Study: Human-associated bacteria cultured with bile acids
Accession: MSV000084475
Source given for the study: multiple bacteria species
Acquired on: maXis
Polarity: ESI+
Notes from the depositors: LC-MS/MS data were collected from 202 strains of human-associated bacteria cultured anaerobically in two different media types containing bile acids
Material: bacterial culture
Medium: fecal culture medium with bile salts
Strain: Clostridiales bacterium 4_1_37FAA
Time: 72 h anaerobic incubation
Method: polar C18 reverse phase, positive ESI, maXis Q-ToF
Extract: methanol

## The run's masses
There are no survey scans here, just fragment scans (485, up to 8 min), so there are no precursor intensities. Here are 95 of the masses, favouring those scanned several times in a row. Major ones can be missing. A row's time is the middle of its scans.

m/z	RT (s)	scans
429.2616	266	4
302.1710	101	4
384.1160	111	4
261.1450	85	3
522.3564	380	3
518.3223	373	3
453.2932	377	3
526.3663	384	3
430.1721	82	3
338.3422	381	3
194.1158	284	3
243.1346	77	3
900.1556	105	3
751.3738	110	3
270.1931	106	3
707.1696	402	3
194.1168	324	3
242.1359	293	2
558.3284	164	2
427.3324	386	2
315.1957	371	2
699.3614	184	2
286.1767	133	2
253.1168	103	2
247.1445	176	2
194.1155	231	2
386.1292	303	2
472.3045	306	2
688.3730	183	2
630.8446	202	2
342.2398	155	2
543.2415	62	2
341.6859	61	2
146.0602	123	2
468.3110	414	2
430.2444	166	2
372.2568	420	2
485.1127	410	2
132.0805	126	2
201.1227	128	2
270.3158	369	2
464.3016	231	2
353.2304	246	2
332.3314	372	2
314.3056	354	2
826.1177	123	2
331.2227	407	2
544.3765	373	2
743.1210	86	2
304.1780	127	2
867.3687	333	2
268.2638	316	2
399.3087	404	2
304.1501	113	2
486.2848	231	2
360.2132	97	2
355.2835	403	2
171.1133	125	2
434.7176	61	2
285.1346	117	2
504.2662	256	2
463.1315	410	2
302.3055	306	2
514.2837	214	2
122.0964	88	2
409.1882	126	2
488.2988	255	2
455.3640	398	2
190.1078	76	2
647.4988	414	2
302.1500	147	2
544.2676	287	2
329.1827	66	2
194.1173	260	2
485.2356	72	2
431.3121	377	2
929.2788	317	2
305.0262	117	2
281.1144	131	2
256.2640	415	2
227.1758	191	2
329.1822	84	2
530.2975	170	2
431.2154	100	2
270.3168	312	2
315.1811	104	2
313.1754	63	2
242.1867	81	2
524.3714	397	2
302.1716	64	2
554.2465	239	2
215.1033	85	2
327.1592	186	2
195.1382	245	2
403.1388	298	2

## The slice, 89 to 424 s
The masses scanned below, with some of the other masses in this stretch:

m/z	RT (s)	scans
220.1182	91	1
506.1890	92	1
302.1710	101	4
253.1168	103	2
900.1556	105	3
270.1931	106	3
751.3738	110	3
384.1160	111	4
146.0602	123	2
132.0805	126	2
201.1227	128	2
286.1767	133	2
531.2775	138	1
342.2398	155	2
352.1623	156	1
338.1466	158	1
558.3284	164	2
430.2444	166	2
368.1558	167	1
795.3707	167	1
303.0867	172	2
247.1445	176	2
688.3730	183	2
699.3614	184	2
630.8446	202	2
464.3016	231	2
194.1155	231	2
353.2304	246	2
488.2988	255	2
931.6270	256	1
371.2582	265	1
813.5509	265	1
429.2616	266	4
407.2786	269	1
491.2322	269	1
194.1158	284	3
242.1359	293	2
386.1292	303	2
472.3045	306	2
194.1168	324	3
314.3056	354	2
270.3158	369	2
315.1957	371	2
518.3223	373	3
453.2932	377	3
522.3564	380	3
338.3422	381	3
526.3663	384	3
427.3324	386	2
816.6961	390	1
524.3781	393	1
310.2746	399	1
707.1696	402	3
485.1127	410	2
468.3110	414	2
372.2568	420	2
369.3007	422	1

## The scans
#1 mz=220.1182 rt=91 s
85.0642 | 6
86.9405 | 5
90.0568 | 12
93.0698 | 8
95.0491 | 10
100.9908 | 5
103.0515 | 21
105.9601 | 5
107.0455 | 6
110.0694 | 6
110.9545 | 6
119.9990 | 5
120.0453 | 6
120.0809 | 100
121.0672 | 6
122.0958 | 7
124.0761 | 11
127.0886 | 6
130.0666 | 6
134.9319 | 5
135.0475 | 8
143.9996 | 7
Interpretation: Ion formula C9H18NO5+; adduct and structure open. (p = 0.90).
Fragment ions:
- 124.0761 C7H10NO+
- 122.0958 C8H12N+
- 120.0809 C8H10N+
- 95.0491 C6H7O+
- 93.0698 C7H9+
- 85.0642 C5H9O+

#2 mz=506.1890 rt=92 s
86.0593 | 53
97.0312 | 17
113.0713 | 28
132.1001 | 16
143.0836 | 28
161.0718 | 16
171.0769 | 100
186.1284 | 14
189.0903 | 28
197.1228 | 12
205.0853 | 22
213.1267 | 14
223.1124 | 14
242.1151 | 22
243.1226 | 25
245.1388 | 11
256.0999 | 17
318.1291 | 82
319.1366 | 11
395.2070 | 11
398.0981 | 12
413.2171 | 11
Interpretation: Low-mass fragments fit 113.0713 C5H9N2O+, 86.0593 C4H8NO+.

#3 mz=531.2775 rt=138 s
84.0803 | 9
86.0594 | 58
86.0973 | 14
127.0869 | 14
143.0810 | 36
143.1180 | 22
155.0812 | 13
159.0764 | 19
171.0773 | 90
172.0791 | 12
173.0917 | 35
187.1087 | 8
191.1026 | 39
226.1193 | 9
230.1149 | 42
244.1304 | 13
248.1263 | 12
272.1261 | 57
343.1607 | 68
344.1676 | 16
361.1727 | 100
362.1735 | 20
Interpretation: Likely formula C22H38N6O9 ([M+H]+, ion C22H39N6O9+). (p = 0.94). Likely class: Carboxylic acids and derivatives.
Fragment ions:
- 344.1676 C11H26N3O9+
- 343.1607 C14H23N4O6+
- 226.1193 C10H16N3O3+
- 173.0917 C7H13N2O3+
- 159.0764 C6H11N2O3+
- 155.0812 C7H11N2O2+
- 143.1180 C7H15N2O+
- 143.0810 C6H11N2O2+
- 127.0869 C6H11N2O+
- 86.0973 C5H12N+
- 86.0594 C4H8NO+
- 84.0803 C5H10N+

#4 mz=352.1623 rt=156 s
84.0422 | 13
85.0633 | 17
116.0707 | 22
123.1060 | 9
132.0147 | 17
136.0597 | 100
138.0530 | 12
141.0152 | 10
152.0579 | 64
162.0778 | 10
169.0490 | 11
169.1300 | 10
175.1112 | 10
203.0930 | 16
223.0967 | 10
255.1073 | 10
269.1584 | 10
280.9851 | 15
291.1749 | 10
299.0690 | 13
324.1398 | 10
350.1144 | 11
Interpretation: Likely formula C15H21N5O5 ([M+H]+, ion C15H22N5O5+). A better scan would help confirm this. (p = 0.72).
Candidates for C15H21N5O5 [M+H]+, with the chance of each:
- 10% CCCCC(=O)OC1C(O)C(CO)OC1n1cnc2c(N)ncnc21
- 8% CCCCC(=O)OCC1OC(n2cnc3c(N)ncnc32)C(O)C1O
- 4% CC(C)CC(=O)OCC1OC(n2cnc3c(N)ncnc32)C(O)C1O
- 78% none of these
Fragment ions:
- 255.1073 C10H15N4O4+ (loss of C5H7NO)
- 203.0930 C10H11N4O+
- 175.1112 C12H15O+
- 169.0490 C8H9O4+
- 162.0778 C7H8N5+
- 152.0579 C7H8N2O2+•
- 136.0597 C4H10NO4+
- 116.0707 C5H10NO2+

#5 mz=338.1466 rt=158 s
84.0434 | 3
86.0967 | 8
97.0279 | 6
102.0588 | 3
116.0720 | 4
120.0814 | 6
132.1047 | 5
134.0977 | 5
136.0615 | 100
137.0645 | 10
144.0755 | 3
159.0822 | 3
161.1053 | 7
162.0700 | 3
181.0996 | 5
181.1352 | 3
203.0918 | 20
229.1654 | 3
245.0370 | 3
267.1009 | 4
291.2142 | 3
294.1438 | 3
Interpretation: Likely formula C14H19N5O5 ([M+H]+, ion C14H20N5O5+). (p = 0.95). Likely class: Purine nucleosides.
Candidates for C14H19N5O5 [M+H]+, with the chance of each:
- 14% CCCC(=O)OCC1OC(n2cnc3c(N)ncnc32)C(O)C1O
- 11% CCCC(=O)OC1C(O)C(CO)OC1n1cnc2c(N)ncnc21
- 6% CCOC(=O)CCC1OC(n2cnc3c(N)ncnc32)C(O)C1O
- 4% CC(C)C(=O)OC1C(CO)OC(n2cnc3c(N)ncnc32)C1O
- 65% none of these
Fragment ions:
- 136.0615 C5H6N5+
- 120.0814 C8H10N+
- 97.0279 C5H5O2+
- 86.0967 C5H12N+

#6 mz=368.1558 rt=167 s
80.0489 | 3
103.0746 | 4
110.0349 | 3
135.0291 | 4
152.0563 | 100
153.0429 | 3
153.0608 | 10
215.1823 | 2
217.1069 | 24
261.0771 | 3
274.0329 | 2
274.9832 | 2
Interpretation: Likely formula C15H21N5O6 ([M+H]+, ion C15H22N5O6+). (p = 0.95). Likely class: Purine nucleosides.
Candidates for C15H21N5O6 [M+H]+, with the chance of each:
- 13% CC(C)CC(=O)Nc1nc2c(ncn2C2OC(CO)C(O)C2O)c(=O)[nH]1 (in silico)
- 6% CCC(C)C(=O)Nc1nc2c(ncn2C2OC(CO)C(O)C2O)c(=O)[nH]1 (in silico)
- 4% CCCCC(=O)Nc1nc2c(ncn2C2OC(CO)C(O)C2O)c(=O)[nH]1 (in silico)
- 77% none of these
Fragment ions:
- 152.0563 C5H6N5O+
- 103.0746 C5H11O2+

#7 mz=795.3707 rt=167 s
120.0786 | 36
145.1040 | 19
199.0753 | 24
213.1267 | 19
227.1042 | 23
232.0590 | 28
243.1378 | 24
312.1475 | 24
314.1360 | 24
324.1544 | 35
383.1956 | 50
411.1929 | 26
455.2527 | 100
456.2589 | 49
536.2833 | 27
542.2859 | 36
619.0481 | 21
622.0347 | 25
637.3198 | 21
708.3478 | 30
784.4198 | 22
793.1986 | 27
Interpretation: Tentative composition C41H52N6NaO9+. This ion alone may not settle the call. (p = 0.57).
Fragment ions:
- 243.1378 C16H19O2+
- 213.1267 C15H17O+
- 199.0753 C13H11O2+
- 120.0786 C6H11NNa+

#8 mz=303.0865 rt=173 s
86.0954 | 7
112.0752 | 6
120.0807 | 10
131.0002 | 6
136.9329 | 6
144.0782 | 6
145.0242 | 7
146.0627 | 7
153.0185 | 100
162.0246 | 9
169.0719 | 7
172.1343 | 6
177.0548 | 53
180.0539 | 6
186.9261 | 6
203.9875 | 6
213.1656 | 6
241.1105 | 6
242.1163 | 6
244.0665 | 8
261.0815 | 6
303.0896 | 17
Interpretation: Ion formula C16H15O6+; adduct and structure open. Possibly formed in the source. (p = 1.00).
Fragment ions:
- 177.0548 C10H9O3+
- 153.0185 C7H5O4+

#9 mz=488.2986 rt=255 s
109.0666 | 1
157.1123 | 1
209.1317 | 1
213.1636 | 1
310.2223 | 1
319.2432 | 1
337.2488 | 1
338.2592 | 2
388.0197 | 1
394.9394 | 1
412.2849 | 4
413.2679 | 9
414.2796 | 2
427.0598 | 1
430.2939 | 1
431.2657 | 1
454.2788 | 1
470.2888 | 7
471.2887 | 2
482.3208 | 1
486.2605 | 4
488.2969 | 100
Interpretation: [M+Na]+ of C26H43NO6; a weak lead is glycocholic acid, CC(CCC(=O)NCC(=O)O)C1CCC2C3C(O)CC4CC(O)CCC4(C)C3CC(O)C12C or something close to it. (p = 0.67). Likely class: Steroids and steroid derivatives.
Fragment ions:
- 488.2969 C26H43NNaO6+ precursor
- 470.2888 C26H41NNaO5+ (loss of H2O)
- 412.2849 C26H38NO3+
- 337.2488 C22H34NaO+
- 319.2432 C24H31+
- 310.2223 C14H32NO6+
- 213.1636 C16H21+
- 209.1317 C16H17+

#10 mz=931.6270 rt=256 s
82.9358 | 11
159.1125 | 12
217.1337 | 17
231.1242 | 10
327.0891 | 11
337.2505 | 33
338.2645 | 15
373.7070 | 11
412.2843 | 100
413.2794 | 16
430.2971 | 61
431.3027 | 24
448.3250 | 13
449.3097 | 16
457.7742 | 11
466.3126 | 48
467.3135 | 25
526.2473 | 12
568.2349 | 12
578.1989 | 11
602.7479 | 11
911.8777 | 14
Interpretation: Appears at about the same time as scan 9, and together they fit one molecule, C26H43NO6, as [M+Na]+ there and [2M+H]+ here. That would make the ion C52H87N2O12+.
Fragment ions:
- 568.2349 C27H38NO12+
- 449.3097 C23H45O8+
- 448.3250 C23H46NO7+
- 413.2794 C25H37N2O3+
- 412.2843 C26H38NO3+
- 337.2505 C24H33O+
- 327.0891 C21H13NO3+•
- 231.1242 C14H17NO2+•
- 217.1337 C13H17N2O+
- 159.1125 C7H15N2O2+

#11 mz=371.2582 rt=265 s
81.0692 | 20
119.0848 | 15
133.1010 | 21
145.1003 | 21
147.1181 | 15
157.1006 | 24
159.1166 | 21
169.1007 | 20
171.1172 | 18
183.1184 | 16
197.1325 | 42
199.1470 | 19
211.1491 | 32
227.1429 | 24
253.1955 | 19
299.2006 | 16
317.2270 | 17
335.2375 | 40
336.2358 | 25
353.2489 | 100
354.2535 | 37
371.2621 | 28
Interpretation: Ion formula C24H35O3+; adduct and structure open. (p = 1.00). Likely class: Steroids and steroid derivatives.
Fragment ions:
- 353.2489 C24H33O2+ (loss of H2O)
- 335.2375 C24H31O+ (loss of 2 H2O)
- 317.2270 C24H29+ (loss of 3 H2O)
- 299.2006 C20H27O2+ (loss of C4H8O)
- 253.1955 C19H25+
- 227.1429 C16H19O+
- 199.1470 C15H19+
- 197.1325 C15H17+
- 171.1172 C13H15+
- 169.1007 C13H13+
- 159.1166 C12H15+
- 157.1006 C12H13+
- 145.1003 C11H13+
- 133.1010 C10H13+
- 119.0848 C9H11+
- 81.0692 C6H9+

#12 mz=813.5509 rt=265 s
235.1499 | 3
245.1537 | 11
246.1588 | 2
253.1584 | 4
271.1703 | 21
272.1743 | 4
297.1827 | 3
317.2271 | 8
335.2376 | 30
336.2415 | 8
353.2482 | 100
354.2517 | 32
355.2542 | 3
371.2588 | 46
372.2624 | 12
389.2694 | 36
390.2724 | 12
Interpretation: Ion formula C48H77O10+; adduct and structure open. (p = 1.00). Likely class: Steroids and steroid derivatives.
Fragment ions:
- 389.2694 C24H37O4+
- 371.2588 C24H35O3+
- 353.2482 C24H33O2+
- 335.2376 C24H31O+
- 317.2271 C24H29+
- 271.1703 C18H23O2+
- 253.1584 C18H21O+
- 245.1537 C16H21O2+

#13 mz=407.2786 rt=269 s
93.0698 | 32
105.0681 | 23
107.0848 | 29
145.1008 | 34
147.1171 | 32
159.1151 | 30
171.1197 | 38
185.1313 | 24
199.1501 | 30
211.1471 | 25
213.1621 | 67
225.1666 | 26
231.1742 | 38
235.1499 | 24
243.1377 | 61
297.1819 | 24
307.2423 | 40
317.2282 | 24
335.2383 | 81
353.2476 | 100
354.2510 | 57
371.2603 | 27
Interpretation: [M+H]+ of C24H38O5, probably 3-alpha-7-beta-12-keto, CC(CCC(=O)O)C1CCC2C3C(O)CC4CC(O)CCC4(C)C3CC(=O)C12C.

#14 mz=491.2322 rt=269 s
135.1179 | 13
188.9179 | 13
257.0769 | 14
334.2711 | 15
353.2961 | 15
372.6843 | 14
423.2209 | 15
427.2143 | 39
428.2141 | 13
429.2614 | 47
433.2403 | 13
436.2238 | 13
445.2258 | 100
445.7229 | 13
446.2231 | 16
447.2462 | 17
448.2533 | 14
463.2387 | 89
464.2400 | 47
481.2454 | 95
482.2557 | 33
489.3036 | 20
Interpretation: Neutral losses: CH2O2 to 445.2258, CH2O2 + H2O to 427.2143.

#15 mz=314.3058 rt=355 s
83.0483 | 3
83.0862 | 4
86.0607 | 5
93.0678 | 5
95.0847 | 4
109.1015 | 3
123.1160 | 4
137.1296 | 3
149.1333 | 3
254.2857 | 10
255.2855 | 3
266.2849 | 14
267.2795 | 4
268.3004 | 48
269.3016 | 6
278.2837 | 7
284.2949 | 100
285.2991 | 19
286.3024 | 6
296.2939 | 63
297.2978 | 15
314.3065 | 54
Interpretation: Ion formula C19H40NO2+; adduct and structure open. (p = 1.00).
Candidates for C19H39NO2 [M+H]+, with the chance of each:
- 20% 2-amino-1-hydroxynonadecan-3-one, CCCCCCCCCCCCCCCCC(=O)C(N)CO
- 80% none of these
Fragment ions:
- 314.3065 C19H40NO2+ precursor
- 296.2939 C19H38NO+ (loss of H2O)
- 284.2949 C18H38NO+ (loss of CH2O)
- 278.2837 C19H36N+ (loss of 2 H2O)
- 268.3004 C18H38N+ (loss of CH2O2)
- 266.2849 C18H36N+ (loss of CH4O2)
- 86.0607 C4H8NO+

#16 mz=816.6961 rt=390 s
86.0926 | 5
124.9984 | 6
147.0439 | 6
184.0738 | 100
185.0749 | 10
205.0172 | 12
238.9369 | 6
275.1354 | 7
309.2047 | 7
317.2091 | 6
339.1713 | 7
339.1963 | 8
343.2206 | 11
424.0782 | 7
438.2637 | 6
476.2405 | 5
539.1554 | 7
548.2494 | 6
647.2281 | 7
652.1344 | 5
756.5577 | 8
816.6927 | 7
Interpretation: Tentative composition C46H95N3O6P+. (p = 0.58).
Fragment ions:
- 816.6927 C46H95N3O6P+ precursor
- 275.1354 C8H24N2O6P+
- 184.0738 C5H15NO4P+
- 147.0439 C9H7O2+
- 124.9984 C4HN2O3+

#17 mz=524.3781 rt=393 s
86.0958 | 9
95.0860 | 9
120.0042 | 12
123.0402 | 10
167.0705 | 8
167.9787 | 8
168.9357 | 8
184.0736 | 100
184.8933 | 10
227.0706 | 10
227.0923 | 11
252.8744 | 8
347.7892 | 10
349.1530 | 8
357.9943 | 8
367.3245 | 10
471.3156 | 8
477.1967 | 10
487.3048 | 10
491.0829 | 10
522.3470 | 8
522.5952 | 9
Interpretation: Low-mass fragments fit 95.0860 C7H11+, 86.0958 C5H12N+. Formula candidates: C26H54NO9+, score 0.21.

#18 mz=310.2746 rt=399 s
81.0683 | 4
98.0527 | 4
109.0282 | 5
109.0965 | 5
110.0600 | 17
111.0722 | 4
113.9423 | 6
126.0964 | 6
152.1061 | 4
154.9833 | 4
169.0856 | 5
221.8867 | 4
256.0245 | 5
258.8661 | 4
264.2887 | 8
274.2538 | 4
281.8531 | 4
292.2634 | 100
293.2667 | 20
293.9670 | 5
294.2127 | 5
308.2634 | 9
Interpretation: Ion formula C19H36NO2+; adduct and structure open. (p = 1.00).
Fragment ions:
- 292.2634 C19H34NO+ (loss of H2O)
- 110.0600 C6H8NO+
- 109.0282 C6H5O2+

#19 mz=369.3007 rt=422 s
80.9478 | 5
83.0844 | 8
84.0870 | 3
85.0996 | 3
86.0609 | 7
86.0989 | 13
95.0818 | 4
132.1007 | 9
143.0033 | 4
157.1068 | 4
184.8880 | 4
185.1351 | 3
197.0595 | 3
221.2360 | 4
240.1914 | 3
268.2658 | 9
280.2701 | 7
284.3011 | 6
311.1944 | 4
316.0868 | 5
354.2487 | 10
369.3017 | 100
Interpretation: Low-mass fragments fit 86.0609 C4H8NO+, 83.0844 C6H11+.

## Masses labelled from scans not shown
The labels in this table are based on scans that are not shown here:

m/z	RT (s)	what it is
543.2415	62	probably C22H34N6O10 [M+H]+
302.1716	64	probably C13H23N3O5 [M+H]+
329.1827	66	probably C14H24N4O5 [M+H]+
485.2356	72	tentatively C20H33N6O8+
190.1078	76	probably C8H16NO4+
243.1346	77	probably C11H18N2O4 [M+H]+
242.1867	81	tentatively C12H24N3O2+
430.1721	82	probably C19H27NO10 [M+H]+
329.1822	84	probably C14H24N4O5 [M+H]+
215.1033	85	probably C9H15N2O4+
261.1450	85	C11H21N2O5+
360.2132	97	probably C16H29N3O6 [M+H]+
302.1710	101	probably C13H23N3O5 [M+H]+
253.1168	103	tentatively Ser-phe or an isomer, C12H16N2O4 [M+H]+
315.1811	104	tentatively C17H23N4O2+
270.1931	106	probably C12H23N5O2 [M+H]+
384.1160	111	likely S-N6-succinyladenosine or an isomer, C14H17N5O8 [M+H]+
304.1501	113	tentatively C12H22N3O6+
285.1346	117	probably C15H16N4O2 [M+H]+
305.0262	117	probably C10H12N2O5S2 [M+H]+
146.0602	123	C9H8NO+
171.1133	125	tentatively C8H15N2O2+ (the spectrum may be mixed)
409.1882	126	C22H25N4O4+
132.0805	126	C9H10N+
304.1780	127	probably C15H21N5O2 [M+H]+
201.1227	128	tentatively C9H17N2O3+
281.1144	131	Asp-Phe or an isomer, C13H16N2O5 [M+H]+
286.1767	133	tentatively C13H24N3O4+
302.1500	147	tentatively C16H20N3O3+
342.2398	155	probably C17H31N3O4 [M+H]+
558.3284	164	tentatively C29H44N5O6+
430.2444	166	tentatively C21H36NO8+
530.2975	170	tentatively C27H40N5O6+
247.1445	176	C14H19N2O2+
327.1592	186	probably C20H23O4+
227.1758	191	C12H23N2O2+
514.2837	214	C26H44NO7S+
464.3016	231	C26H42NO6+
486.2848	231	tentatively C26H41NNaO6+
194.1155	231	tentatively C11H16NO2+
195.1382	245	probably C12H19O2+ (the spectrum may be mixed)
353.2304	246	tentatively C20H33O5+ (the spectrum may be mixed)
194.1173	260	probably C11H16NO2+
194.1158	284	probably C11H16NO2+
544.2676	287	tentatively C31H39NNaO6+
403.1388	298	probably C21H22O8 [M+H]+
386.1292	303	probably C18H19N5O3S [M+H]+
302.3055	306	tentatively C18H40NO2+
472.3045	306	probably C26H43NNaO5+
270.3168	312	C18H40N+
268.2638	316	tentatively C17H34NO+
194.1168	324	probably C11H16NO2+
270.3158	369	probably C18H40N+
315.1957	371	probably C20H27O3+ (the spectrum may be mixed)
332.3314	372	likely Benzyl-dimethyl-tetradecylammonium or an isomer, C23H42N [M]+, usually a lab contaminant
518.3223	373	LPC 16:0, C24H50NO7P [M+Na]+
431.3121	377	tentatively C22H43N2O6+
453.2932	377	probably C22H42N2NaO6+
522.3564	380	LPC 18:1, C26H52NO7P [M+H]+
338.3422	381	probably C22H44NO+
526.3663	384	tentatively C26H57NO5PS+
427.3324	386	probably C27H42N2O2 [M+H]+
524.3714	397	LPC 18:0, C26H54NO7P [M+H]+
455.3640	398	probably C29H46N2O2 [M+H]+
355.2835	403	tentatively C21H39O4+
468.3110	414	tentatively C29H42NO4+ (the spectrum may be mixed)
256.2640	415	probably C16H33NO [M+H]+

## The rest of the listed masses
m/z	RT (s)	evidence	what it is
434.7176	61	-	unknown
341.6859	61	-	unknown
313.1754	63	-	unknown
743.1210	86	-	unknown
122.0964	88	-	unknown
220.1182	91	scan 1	C9H18NO5+
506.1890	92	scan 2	unknown
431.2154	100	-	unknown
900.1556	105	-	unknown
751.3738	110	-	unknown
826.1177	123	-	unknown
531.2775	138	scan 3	probably C22H38N6O9 [M+H]+
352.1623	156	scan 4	probably C15H21N5O5 [M+H]+
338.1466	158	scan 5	probably C14H19N5O5 [M+H]+
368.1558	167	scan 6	probably C15H21N5O6 [M+H]+
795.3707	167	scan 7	tentatively C41H52N6NaO9+
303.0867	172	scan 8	C16H15O6+
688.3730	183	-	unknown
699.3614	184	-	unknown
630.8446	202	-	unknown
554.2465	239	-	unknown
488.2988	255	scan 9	tentatively glycocholic acid or an isomer, C26H43NO6 [M+Na]+
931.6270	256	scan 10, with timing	probably [2M+H]+ of the molecule that gives 488.2988 (tentatively glycocholic acid or an isomer)
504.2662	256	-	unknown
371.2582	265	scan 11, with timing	probably [M+H-2H2O]+ of the molecule that gives 407.2786 (likely 3-alpha-7-beta-12-keto)
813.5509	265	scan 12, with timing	probably [2M+H]+ of the molecule that gives 407.2786 (likely 3-alpha-7-beta-12-keto)
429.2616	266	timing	probably [M+Na]+ of the molecule that gives 407.2786 (likely 3-alpha-7-beta-12-keto)
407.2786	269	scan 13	likely 3-alpha-7-beta-12-keto, C24H38O5 [M+H]+
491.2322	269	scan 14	unknown
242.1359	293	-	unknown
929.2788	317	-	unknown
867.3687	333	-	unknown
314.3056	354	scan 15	C19H40NO2+
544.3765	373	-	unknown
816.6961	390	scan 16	tentatively C46H95N3O6P+
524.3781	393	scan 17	unknown
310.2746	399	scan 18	C19H36NO2+
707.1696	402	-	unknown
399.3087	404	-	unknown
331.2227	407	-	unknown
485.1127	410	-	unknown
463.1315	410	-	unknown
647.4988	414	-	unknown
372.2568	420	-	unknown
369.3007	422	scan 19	unknown

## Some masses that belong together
- At 255 s, 2 masses probably come from one molecule, tentatively glycocholic acid or an isomer (C26H43NO6): 488.2988 [M+Na]+ and 931.6270 [2M+H]+.
- At 269 s, 4 masses probably come from one molecule, likely 3-alpha-7-beta-12-keto (C24H38O5): 407.2786 [M+H]+, 429.2616 [M+Na]+, 371.2582 [M+H-2H2O]+ and 813.5509 [2M+H]+.